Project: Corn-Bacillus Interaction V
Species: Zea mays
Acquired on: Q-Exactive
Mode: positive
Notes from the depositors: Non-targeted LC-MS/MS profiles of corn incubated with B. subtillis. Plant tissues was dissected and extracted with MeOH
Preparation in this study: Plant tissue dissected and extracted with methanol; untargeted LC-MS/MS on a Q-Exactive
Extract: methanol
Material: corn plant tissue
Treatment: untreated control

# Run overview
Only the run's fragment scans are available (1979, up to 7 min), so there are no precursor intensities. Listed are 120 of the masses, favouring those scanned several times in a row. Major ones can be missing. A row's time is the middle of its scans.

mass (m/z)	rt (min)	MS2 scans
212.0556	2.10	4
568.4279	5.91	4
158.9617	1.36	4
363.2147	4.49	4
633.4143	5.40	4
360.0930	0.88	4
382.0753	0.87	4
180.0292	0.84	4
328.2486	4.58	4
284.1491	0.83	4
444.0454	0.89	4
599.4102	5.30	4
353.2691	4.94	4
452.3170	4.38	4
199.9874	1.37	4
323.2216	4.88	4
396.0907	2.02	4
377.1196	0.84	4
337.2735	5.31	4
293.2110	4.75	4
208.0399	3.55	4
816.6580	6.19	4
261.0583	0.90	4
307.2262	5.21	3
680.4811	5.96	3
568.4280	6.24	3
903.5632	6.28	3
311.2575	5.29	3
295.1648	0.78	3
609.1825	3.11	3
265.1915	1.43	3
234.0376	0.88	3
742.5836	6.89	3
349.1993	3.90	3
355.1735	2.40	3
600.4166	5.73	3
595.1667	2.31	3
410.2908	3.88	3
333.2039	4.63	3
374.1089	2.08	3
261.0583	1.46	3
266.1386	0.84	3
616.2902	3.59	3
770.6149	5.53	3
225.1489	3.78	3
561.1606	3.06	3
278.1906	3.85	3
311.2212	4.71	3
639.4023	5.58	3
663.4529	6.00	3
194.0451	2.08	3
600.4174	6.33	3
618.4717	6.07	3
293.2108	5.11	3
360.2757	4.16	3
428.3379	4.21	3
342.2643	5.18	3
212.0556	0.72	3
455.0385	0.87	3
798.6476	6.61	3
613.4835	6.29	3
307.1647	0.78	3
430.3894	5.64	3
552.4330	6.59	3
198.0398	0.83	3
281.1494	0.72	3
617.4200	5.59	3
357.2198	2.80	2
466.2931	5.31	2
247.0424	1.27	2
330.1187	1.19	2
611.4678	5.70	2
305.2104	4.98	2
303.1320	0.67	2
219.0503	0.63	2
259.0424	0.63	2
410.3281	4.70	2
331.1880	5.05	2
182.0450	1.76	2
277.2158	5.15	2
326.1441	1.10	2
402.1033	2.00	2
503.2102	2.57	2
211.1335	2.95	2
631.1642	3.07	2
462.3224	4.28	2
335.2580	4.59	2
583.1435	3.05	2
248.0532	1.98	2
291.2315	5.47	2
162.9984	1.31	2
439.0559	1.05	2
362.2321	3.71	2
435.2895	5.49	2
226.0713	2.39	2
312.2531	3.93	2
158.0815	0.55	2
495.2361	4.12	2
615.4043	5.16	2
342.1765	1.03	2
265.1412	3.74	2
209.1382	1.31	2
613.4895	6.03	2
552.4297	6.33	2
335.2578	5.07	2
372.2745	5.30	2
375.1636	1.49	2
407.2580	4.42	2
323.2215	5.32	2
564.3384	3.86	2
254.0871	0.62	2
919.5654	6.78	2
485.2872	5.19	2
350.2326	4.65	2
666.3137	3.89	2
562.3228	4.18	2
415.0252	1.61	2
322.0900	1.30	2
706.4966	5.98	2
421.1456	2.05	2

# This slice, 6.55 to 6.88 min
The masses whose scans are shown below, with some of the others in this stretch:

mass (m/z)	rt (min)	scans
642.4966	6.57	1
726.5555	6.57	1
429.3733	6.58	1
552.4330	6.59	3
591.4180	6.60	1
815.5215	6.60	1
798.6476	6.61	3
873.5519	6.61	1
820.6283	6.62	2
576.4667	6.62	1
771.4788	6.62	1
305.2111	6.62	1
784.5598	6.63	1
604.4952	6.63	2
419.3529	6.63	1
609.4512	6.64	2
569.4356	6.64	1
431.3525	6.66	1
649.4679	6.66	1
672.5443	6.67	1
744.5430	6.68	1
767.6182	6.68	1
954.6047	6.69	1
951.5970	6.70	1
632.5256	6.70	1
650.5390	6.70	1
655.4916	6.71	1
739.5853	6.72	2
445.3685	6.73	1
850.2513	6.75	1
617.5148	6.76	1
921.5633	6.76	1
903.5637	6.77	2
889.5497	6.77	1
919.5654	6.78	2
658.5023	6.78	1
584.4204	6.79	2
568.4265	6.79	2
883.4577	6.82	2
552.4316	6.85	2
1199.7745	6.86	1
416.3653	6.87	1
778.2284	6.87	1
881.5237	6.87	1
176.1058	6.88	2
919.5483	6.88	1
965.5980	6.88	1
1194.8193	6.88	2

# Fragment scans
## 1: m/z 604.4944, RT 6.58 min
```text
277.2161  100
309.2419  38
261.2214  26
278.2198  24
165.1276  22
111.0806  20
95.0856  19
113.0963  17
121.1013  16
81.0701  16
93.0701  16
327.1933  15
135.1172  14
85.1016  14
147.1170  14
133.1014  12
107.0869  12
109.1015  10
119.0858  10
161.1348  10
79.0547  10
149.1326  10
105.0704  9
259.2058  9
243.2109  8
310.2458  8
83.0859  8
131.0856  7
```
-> Likely formula C37H62O5 ([M+NH4]+, ion C37H66NO5+). Estimated probability 0.78.
Peaks: m/z 79.0547 C6H7+ | m/z 81.0701 C6H9+ | m/z 83.0859 C6H11+ | m/z 85.1016 C6H13+ | m/z 93.0701 C7H9+ | m/z 95.0856 C7H11+ | m/z 105.0704 C8H9+ | m/z 109.1015 C8H13+ | m/z 111.0806 C7H11O+ | m/z 113.0963 C7H13O+ | m/z 119.0858 C9H11+ | m/z 131.0856 C10H11+ | m/z 133.1014 C10H13+ | m/z 135.1172 C10H15+ | m/z 147.1170 C11H15+ | m/z 149.1326 C11H17+ | m/z 165.1276 C11H17O+ | m/z 243.2109 C18H27+ | m/z 259.2058 C18H27O+ | m/z 261.2214 C18H29O+ | m/z 277.2161 C18H29O2+ | m/z 309.2419 C19H33O3+

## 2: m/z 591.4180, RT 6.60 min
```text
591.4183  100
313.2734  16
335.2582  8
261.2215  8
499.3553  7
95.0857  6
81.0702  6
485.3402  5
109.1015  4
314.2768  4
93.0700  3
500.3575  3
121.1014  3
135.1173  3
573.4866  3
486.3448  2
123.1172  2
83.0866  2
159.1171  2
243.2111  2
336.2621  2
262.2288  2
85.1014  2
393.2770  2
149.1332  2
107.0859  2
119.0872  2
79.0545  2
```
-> Likely formula C40H56O2 ([M+Na]+, ion C40H56NaO2+). Estimated probability 0.84. Likely class: Prenol lipids. Another ion of the same compound would help confirm this.
Peaks: m/z 79.0545 C6H7+ | m/z 81.0702 C6H9+ | m/z 85.1014 C6H13+ | m/z 93.0700 C7H9+ | m/z 95.0857 C7H11+ | m/z 107.0859 C8H11+ | m/z 109.1015 C8H13+ | m/z 123.1172 C9H15+ | m/z 135.1173 C10H15+ | m/z 149.1332 C11H17+ | m/z 159.1171 C12H15+ | m/z 243.2111 C18H27+ | m/z 261.2215 C18H29O+ | m/z 262.2288 C18H30O+• | m/z 591.4183 precursor

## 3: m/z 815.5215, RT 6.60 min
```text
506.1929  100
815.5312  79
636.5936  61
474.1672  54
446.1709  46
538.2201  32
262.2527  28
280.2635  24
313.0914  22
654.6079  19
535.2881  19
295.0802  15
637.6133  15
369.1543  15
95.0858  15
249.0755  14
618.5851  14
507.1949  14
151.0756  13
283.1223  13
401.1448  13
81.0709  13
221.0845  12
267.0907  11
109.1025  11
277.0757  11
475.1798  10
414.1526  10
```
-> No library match. Formula: undetermined. Fragments with one fitting formula: 95.0858 C7H11+, 81.0709 C6H9+.

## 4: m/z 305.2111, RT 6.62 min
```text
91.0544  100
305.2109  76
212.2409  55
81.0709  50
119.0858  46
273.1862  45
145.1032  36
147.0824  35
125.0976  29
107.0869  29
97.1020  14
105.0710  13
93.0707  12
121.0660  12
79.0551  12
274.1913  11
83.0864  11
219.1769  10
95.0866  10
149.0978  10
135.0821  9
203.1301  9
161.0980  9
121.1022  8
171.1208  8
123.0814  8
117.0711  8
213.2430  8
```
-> Likely formula C19H28O3 ([M+H]+, ion C19H29O3+). This scan alone may not settle the call. Estimated probability 0.71.
Peaks: m/z 79.0551 C6H7+ | m/z 81.0709 C6H9+ | m/z 83.0864 C6H11+ | m/z 91.0544 C7H7+ | m/z 93.0707 C7H9+ | m/z 95.0866 C7H11+ | m/z 97.1020 C7H13+ | m/z 119.0858 C9H11+ | m/z 123.0814 C8H11O+ | m/z 273.1862 C18H25O2+ (loss of CH4O) | m/z 305.2109 precursor

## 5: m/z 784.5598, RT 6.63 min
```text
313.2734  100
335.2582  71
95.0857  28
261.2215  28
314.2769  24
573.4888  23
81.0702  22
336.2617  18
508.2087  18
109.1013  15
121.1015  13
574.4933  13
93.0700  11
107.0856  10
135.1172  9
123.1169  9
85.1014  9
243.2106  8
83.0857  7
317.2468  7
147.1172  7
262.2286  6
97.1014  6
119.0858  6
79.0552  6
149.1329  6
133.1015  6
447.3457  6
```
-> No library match. Formula: undetermined. Fragments with one fitting formula: 149.1329 C11H17+, 147.1172 C11H15+, 135.1172 C10H15+, 133.1015 C10H13+, 123.1169 C9H15+, 119.0858 C9H11+, 109.1013 C8H13+, 107.0856 C8H11+, 97.1014 C7H13+, 95.0857 C7H11+, 93.0700 C7H9+, 85.1014 C6H13+, 83.0857 C6H11+, 81.0702 C6H9+, 79.0552 C6H7+.

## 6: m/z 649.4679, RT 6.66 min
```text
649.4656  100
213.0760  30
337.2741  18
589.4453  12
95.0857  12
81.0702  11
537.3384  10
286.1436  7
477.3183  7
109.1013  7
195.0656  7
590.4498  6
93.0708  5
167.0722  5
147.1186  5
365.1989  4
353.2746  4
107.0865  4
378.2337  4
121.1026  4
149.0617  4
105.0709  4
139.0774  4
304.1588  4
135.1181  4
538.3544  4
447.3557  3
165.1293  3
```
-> Likely formula C36H66O8 ([M+Na]+, ion C36H66NaO8+). This scan alone may not settle the call. Estimated probability 0.78.
Peaks: m/z 81.0702 C6H9+ | m/z 93.0708 C7H9+ | m/z 95.0857 C7H11+ | m/z 105.0709 C8H9+ | m/z 107.0865 C8H11+ | m/z 109.1013 C8H13+ | m/z 195.0656 C10H11O4+ | m/z 213.0760 C10H13O5+ | m/z 337.2741 C21H37O3+ | m/z 477.3183 C26H46NaO6+ | m/z 537.3384 C28H50NaO8+ | m/z 589.4453 C34H62NaO6+ (loss of C2H4O2) | m/z 649.4656 precursor

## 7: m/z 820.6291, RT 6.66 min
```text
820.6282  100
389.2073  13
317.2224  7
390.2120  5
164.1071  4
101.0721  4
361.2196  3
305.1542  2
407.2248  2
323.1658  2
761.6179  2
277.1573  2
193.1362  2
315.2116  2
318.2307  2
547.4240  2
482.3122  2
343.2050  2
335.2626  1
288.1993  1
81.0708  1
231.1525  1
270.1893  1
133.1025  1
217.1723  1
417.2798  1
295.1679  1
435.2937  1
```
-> Probably HexCer 40:2;O3, C46H87NO9, as [M+Na]+. Another ion of the same compound would help confirm this. Estimated probability 0.85.
Peaks: m/z 81.0708 C6H9+ | m/z 164.1071 C10H14NO+ | m/z 305.1542 C21H21O2+ | m/z 315.2116 C24H27+ | m/z 323.1658 C21H23O3+ | m/z 361.2196 C16H34NaO7+ | m/z 407.2248 C17H36NaO9+ | m/z 417.2798 C29H37O2+ | m/z 435.2937 C22H43O8+ | m/z 547.4240 C30H59O8+ | m/z 820.6282 precursor

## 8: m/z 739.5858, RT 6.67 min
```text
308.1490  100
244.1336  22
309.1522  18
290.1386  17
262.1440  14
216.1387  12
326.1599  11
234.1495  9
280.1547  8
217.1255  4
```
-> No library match. Ranked ion formulas (unconfirmed): C42H79N2O8+ 0.13.

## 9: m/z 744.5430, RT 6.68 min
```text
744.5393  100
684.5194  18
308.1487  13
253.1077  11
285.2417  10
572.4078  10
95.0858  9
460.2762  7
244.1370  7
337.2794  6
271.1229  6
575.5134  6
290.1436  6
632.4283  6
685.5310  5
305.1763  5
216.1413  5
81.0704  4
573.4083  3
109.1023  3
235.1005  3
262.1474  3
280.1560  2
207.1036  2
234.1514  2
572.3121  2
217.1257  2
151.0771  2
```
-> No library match. Formula: undetermined. Precursor loses C2H4O2 to 684.5194. Fragments with one fitting formula: 109.1023 C8H13+, 95.0858 C7H11+, 81.0704 C6H9+.

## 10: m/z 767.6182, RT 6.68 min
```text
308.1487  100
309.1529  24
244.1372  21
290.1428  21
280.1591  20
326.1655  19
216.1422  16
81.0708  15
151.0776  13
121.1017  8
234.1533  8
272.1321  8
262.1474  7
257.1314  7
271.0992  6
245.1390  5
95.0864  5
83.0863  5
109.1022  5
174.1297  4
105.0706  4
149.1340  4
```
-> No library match. Formula: undetermined. Fragments with one fitting formula: 95.0864 C7H11+, 81.0708 C6H9+.

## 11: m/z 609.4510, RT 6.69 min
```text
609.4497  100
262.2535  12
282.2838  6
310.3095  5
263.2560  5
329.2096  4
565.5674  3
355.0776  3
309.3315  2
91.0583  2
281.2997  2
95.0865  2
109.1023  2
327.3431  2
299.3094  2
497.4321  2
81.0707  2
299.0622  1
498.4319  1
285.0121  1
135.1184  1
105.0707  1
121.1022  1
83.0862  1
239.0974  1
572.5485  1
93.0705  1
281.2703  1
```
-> Comes out with scan 1, and together they fit one molecule, C37H62O5, as [M+NH4]+ there and [M+Na]+ here. That would make the ion C37H62NaO5+.

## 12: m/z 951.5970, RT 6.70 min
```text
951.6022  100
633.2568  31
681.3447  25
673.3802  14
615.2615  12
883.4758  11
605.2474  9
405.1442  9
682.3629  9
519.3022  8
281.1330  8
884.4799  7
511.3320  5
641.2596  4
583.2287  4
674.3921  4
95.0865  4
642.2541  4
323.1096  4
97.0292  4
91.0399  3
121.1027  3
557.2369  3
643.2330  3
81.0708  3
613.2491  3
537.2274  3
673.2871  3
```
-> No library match. Formula: undetermined. Fragments with one fitting formula: 97.0292 C5H5O2+, 95.0865 C7H11+, 91.0399 C3H7O3+, 81.0708 C6H9+.

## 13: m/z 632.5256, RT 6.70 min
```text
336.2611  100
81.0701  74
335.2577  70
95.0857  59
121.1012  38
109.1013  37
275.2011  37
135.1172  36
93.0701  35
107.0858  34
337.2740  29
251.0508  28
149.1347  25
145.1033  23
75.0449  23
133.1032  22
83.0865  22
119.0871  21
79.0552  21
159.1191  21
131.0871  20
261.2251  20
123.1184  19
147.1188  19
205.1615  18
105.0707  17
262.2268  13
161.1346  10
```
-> The ion is C39H70NO5+. Estimated probability 1.00. Likely class: Glycerolipids.
Peaks: m/z 75.0449 C3H7O2+ | m/z 79.0552 C6H7+ | m/z 81.0701 C6H9+ | m/z 83.0865 C6H11+ | m/z 93.0701 C7H9+ | m/z 95.0857 C7H11+ | m/z 105.0707 C8H9+ | m/z 107.0858 C8H11+ | m/z 109.1013 C8H13+ | m/z 135.1172 C10H15+ | m/z 275.2011 C18H27O2+ | m/z 335.2577 C21H35O3+ | m/z 337.2740 C21H37O3+

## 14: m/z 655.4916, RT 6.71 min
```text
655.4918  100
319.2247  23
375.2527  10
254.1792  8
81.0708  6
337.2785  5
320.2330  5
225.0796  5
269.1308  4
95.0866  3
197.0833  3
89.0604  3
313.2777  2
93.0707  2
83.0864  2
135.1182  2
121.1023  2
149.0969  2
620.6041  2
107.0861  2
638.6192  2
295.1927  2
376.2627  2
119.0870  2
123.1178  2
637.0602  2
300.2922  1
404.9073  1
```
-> Best ion formula, uncertain: C39H68NaO6+. Estimated probability 0.64.
Peaks: m/z 81.0708 C6H9+ | m/z 83.0864 C6H11+ | m/z 93.0707 C7H9+ | m/z 95.0866 C7H11+ | m/z 107.0861 C8H11+ | m/z 123.1178 C9H15+ | m/z 149.0969 C10H13O+ | m/z 319.2247 C18H32NaO3+ | m/z 655.4918 precursor

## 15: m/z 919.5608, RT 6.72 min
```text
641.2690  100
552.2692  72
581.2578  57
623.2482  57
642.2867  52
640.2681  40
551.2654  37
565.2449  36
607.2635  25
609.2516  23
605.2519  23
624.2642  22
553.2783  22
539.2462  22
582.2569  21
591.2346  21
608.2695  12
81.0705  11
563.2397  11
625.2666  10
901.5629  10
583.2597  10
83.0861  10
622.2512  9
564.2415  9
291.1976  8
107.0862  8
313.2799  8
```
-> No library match. Formula: undetermined. Fragments with one fitting formula: 107.0862 C8H11+, 83.0861 C6H11+, 81.0705 C6H9+.

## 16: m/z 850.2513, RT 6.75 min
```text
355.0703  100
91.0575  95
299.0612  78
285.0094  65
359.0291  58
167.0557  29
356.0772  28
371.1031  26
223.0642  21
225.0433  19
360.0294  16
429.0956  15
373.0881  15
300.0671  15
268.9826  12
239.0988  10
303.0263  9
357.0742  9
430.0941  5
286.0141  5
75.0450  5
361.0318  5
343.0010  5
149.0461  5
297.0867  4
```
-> Likely siloxane background ion. Estimated probability 0.95.

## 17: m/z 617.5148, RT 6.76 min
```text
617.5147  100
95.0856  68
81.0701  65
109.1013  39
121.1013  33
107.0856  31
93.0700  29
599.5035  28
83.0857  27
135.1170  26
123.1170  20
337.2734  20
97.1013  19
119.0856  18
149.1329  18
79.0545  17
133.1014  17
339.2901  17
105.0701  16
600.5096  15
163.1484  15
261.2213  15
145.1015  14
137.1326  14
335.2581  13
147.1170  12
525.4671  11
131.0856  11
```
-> Best ion formula, uncertain: C39H69O5+. Estimated probability 0.70.
Peaks: m/z 79.0545 C6H7+ | m/z 81.0701 C6H9+ | m/z 83.0857 C6H11+ | m/z 93.0700 C7H9+ | m/z 95.0856 C7H11+ | m/z 97.1013 C7H13+ | m/z 105.0701 C8H9+ | m/z 107.0856 C8H11+ | m/z 109.1013 C8H13+ | m/z 119.0856 C9H11+ | m/z 123.1170 C9H15+ | m/z 131.0856 C10H11+ | m/z 133.1014 C10H13+ | m/z 135.1170 C10H15+ | m/z 137.1326 C10H17+ | m/z 145.1015 C11H13+ | m/z 147.1170 C11H15+ | m/z 149.1329 C11H17+ | m/z 163.1484 C12H19+ | m/z 261.2213 C18H29O+ | m/z 335.2581 C21H35O3+ | m/z 337.2734 C21H37O3+ | m/z 339.2901 C21H39O3+ | m/z 525.4671 C36H61O2+ (loss of C3H8O3) | m/z 599.5035 C39H67O4+ (loss of H2O) | m/z 600.5096 C39H68O4+• | m/z 617.5147 precursor

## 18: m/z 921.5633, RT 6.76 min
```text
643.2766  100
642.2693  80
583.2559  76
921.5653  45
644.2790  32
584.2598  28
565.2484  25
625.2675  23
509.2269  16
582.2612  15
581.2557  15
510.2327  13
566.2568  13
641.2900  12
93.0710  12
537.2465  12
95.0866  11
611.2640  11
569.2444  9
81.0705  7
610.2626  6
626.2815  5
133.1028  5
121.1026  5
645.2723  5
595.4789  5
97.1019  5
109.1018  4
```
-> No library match. Formula: undetermined. Fragments with one fitting formula: 95.0866 C7H11+, 81.0705 C6H9+.

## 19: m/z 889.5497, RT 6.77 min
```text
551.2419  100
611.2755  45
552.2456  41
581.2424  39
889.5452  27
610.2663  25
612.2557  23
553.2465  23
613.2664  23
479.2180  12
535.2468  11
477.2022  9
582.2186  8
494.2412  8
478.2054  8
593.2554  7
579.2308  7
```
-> Likely formula C54H72N4O7 ([M+H]+, ion C54H73N4O7+). This scan alone may not settle the call. Estimated probability 0.76.
Peaks: m/z 477.2022 C27H29N2O6+ | m/z 479.2180 C27H31N2O6+ | m/z 551.2419 C35H35O6+ | m/z 581.2424 C33H33N4O6+ | m/z 593.2554 C37H37O7+ | m/z 610.2663 C36H38N2O7+• | m/z 611.2755 C36H39N2O7+ | m/z 612.2557 C34H36N4O7+• | m/z 613.2664 C34H37N4O7+ | m/z 889.5452 precursor

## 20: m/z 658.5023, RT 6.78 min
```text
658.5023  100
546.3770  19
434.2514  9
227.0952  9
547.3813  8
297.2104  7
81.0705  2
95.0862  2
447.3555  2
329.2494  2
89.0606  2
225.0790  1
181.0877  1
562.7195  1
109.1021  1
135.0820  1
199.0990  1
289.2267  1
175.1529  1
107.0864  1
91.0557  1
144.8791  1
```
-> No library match. Formula: undetermined. Fragments with one fitting formula: 109.1021 C8H13+, 107.0864 C8H11+, 95.0862 C7H11+, 89.0606 C4H9O2+, 81.0705 C6H9+.

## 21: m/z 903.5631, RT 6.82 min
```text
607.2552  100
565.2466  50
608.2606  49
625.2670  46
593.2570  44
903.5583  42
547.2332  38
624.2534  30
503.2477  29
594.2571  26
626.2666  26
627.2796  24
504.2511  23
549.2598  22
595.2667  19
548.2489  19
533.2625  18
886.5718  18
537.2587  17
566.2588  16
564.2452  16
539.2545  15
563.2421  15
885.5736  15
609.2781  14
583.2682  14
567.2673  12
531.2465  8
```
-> Likely formula C55H74N4O7 ([M+H]+, ion C55H75N4O7+). Estimated probability 0.74. Likely class: Tetrapyrroles and derivatives.
Peaks: m/z 531.2465 C31H35N2O6+ | m/z 533.2625 C31H37N2O6+ | m/z 537.2587 C30H37N2O7+ | m/z 539.2545 C33H35N2O5+ | m/z 547.2332 C33H31N4O4+ | m/z 548.2489 C31H36N2O7+• | m/z 549.2598 C31H37N2O7+ | m/z 563.2421 C36H35O6+ | m/z 565.2466 C33H33N4O5+ | m/z 583.2682 C36H39O7+ | m/z 593.2570 C37H37O7+ | m/z 594.2571 C35H36N3O6+ | m/z 595.2667 C37H39O7+ | m/z 607.2552 C35H35N4O6+ | m/z 625.2670 C35H37N4O7+ | m/z 627.2796 C35H39N4O7+ | m/z 903.5583 precursor
Structure candidates for C55H74N4O7 [M+H]+, most likely first: C=Cc1c(C)c2cc3nc(c4c5nc(cc6[nH]c(cc1[nH]2)c(C)c6CC)C(C)=C5C(=O)OC4(O)C(=O)OC)C(CCC(=O)OCC=C(C)CCCC(C)CCCC(C)CCCC(C)C)C3C (0.08) | CCC1=C(C)C2=NC1=CC1=C(C)C3=C(O)C(O)(C(=O)OC)C(=C4NC(=CC5=NC(=C2)C(C(C)=O)=C5C)C(C)C4CCC(=O)OCC=C(C)CCCC(C)CCCC(C)CCCC(C)C)C3=N1 (0.07) | something else (0.85)

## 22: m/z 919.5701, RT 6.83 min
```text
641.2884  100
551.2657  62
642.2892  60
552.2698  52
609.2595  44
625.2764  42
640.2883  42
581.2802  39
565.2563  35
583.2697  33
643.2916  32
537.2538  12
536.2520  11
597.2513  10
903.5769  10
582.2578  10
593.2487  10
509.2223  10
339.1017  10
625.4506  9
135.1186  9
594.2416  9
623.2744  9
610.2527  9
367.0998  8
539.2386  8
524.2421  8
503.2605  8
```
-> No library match. Formula: undetermined.

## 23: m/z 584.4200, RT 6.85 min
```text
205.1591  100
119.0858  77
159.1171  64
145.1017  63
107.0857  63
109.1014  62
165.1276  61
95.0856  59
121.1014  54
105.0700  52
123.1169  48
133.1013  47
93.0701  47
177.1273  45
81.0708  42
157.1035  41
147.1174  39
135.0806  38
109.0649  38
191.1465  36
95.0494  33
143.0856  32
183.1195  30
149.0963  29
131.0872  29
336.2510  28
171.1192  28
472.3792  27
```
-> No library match. Ranked ion formulas (unconfirmed): C29H62NO8S+ 0.16. Fragments with one fitting formula: 159.1171 C12H15+, 147.1174 C11H15+, 145.1017 C11H13+, 143.0856 C11H11+, 133.1013 C10H13+, 123.1169 C9H15+, 119.0858 C9H11+, 109.1014 C8H13+, 107.0857 C8H11+, 105.0700 C8H9+, 95.0856 C7H11+, 95.0494 C6H7O+, 93.0701 C7H9+, 81.0708 C6H9+.

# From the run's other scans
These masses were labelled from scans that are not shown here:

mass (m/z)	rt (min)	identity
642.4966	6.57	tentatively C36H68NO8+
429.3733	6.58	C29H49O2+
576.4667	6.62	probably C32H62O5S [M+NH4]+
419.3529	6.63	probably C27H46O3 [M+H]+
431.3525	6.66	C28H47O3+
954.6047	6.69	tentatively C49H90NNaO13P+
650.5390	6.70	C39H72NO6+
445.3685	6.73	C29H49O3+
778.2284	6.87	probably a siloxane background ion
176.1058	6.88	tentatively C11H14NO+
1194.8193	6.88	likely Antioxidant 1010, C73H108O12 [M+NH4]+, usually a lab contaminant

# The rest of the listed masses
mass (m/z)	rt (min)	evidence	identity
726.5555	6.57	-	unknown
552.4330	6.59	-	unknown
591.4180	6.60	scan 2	probably C40H56O2 [M+Na]+
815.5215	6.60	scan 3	unknown
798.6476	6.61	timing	probably [M+H]+ of the molecule that gives 820.6283 (likely HexCer 40:2;O3)
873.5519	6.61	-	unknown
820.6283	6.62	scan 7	likely HexCer 40:2;O3, C46H87NO9 [M+Na]+
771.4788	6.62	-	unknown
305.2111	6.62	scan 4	probably C19H28O3 [M+H]+
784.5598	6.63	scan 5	unknown
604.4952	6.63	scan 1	probably C37H62O5 [M+NH4]+
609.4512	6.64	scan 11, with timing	probably [M+Na]+ of the molecule that gives 604.4952 (C37H62O5)
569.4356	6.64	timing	probably [M+H]+ of the molecule that gives 591.4180 (C40H56O2)
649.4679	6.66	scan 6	probably C36H66O8 [M+Na]+
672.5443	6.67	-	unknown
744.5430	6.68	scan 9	unknown
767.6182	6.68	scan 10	unknown
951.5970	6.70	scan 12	unknown
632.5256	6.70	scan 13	C39H70NO5+
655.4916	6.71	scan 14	tentatively C39H68NaO6+
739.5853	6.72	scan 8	unknown
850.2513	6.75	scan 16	probably a siloxane background ion
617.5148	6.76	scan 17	tentatively C39H69O5+
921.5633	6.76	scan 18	unknown
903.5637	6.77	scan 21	probably C55H74N4O7 [M+H]+
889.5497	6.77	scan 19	probably C54H72N4O7 [M+H]+
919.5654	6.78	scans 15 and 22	unknown
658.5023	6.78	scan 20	unknown
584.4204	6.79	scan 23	unknown
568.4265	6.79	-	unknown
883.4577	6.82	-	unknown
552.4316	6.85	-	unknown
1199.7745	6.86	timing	probably [M+Na]+ of the molecule that gives 1194.8193 (likely Antioxidant 1010), usually a lab contaminant
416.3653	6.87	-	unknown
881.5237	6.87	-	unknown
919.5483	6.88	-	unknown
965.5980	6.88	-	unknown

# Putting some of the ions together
- At 6.60 min, 2 masses probably come from one molecule, C40H56O2: 591.4180 [M+Na]+ and 569.4356 [M+H]+.
- At 6.62 min, 2 masses probably come from one molecule, likely HexCer 40:2;O3 (C46H87NO9): 820.6283 [M+Na]+ and 798.6476 [M+H]+.
- At 6.63 min, 2 masses probably come from one molecule, C37H62O5: 604.4952 [M+NH4]+ and 609.4512 [M+Na]+.
- At 6.88 min, 2 masses probably come from one molecule, likely Antioxidant 1010 (C73H108O12), usually a lab contaminant: 1194.8193 [M+NH4]+ and 1199.7745 [M+Na]+.